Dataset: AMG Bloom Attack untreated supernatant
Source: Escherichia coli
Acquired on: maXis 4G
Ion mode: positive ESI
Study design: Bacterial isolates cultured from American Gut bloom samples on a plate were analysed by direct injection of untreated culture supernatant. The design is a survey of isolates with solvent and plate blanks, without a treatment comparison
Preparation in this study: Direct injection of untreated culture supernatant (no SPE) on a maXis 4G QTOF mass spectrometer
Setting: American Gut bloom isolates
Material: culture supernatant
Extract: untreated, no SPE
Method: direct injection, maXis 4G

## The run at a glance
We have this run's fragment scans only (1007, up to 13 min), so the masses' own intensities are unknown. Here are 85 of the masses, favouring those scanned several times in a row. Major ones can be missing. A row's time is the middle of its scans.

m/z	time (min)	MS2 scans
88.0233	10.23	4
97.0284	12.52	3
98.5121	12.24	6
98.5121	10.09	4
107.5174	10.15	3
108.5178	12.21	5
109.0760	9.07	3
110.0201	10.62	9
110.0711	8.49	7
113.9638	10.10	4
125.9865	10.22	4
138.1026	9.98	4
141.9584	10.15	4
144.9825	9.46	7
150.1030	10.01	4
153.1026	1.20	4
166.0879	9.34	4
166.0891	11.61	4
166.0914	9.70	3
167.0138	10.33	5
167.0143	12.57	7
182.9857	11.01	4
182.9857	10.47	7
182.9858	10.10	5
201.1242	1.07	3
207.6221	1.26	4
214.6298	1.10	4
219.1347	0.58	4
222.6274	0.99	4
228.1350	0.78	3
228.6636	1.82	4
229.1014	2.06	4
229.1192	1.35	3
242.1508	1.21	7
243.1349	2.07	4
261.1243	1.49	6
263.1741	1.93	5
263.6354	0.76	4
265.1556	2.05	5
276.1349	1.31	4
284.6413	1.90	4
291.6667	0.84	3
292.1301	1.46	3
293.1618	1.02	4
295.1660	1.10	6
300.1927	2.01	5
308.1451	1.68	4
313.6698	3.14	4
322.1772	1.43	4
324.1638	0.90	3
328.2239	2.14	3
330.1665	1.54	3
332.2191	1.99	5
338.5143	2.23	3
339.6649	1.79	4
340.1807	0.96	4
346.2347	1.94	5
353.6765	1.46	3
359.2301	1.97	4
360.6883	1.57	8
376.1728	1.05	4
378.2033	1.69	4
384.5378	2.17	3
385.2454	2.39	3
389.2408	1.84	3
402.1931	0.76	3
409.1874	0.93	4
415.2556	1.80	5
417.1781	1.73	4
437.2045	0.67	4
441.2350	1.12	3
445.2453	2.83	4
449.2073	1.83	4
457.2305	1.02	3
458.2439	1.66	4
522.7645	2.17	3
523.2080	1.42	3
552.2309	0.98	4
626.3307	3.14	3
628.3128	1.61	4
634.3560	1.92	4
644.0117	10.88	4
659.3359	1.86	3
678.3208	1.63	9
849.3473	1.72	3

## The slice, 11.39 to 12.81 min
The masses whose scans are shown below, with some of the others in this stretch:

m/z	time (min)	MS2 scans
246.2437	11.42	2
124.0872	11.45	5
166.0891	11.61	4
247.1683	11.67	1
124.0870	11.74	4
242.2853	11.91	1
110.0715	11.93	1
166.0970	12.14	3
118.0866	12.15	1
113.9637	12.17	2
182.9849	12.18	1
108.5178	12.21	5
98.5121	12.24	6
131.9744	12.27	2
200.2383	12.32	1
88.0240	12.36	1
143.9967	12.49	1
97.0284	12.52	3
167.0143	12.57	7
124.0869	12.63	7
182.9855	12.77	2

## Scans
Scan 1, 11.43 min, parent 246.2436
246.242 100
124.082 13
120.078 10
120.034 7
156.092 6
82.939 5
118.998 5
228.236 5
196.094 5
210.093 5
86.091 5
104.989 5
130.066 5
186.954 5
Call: Ion formula probably C14H32NO2+. A better scan would help confirm this.

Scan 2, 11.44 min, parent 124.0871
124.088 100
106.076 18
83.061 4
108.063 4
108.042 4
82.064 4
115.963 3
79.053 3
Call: Ion C6H10N3+, likely [M+H]+ of C6H9N3; structure open.

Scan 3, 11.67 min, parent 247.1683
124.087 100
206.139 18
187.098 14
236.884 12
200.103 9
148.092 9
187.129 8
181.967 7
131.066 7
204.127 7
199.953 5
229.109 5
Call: Ion formula probably C12H19N6+. A better scan would help confirm this.
Peak assignments: 124.087 C6H10N3+; 187.098 C10H11N4+; 206.139 C10H16N5+

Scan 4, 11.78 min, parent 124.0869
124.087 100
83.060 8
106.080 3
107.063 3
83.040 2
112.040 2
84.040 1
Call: Ion formula C6H10N3+; adduct and structure open.

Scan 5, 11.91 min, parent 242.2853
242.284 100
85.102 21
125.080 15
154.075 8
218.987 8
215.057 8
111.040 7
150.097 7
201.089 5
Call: Ion formula C16H36N+; adduct and structure open.

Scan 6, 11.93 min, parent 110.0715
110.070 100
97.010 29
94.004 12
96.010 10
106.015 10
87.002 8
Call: Ion C5H8N3+, likely [M+H]+ of C5H7N3; structure open.

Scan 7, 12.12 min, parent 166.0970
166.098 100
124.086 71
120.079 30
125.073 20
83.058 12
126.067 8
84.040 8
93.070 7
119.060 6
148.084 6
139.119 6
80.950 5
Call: Ion formula probably C8H12N3O+. A better scan would help confirm this.

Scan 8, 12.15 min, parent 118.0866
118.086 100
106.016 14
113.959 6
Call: Ion formula probably C5H12NO2+. A better scan would help confirm this.

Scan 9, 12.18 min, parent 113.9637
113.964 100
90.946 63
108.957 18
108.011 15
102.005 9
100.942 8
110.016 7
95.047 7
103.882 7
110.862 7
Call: Likely inorganic or metal-containing ion.

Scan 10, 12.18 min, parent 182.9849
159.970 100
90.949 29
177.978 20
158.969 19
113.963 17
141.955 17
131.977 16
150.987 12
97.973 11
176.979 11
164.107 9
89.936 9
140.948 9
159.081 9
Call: Likely inorganic or metal-containing ion.

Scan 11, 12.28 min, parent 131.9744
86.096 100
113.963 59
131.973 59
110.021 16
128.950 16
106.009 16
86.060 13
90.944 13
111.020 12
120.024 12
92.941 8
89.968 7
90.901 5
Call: Likely iron adduct ion: FeC2H6NO2+.

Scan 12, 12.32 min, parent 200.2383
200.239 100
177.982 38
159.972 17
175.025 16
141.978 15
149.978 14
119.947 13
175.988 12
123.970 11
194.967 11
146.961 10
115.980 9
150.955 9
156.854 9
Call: Ion formula probably C13H30N+. A better scan would help confirm this. Some main peaks are unassigned, so the spectrum may be mixed.

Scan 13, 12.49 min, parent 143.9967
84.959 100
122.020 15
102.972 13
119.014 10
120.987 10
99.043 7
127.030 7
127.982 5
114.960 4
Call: Likely inorganic or metal-containing ion.

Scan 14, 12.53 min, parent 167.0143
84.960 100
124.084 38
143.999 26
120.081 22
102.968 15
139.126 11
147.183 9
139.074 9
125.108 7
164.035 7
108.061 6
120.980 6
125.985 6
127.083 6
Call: Likely calcium adduct ion: CaC5H7N2O2+.

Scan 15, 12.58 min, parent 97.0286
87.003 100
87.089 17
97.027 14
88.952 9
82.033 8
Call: Ion formula C5H5O2+; adduct and structure open. A better scan would help confirm this.

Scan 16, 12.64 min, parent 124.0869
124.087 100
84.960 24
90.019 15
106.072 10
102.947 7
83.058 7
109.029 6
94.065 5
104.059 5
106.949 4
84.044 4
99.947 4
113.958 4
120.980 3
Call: Ion formula probably C6H10N3+. A better scan would help confirm this.

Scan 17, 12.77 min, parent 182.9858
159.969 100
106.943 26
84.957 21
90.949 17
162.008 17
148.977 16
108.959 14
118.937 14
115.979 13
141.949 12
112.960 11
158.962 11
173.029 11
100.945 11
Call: Likely inorganic or metal-containing ion. A better scan would help confirm this.

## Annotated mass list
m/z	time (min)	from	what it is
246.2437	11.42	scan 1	tentatively C14H32NO2+
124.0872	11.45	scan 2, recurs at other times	probably C6H9N3 [M+H]+ (perhaps background, or a peak's tail)
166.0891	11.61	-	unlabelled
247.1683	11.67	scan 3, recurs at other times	tentatively C12H19N6+ (perhaps background, or a peak's tail)
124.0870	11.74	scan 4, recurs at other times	probably C6H10N3+ (perhaps background, or a peak's tail)
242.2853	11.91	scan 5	probably C16H36N+
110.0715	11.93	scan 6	probably C5H7N3 [M+H]+
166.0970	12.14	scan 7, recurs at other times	tentatively C8H12N3O+ (perhaps background, or a peak's tail)
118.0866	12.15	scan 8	tentatively C5H12NO2+
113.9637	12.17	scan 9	probably an inorganic or metal-containing ion
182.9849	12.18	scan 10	probably an inorganic or metal-containing ion
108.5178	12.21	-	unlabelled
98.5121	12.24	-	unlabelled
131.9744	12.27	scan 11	probably an iron adduct ion
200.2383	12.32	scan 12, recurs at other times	tentatively C13H30N+ (the spectrum may be mixed) (perhaps background, or a peak's tail)
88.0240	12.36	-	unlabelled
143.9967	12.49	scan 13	probably an inorganic or metal-containing ion
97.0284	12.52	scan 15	probably C5H5O2+
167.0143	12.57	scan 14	probably a calcium adduct ion
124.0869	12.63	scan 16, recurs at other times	tentatively C6H10N3+ (perhaps background, or a peak's tail)
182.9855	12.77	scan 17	probably an inorganic or metal-containing ion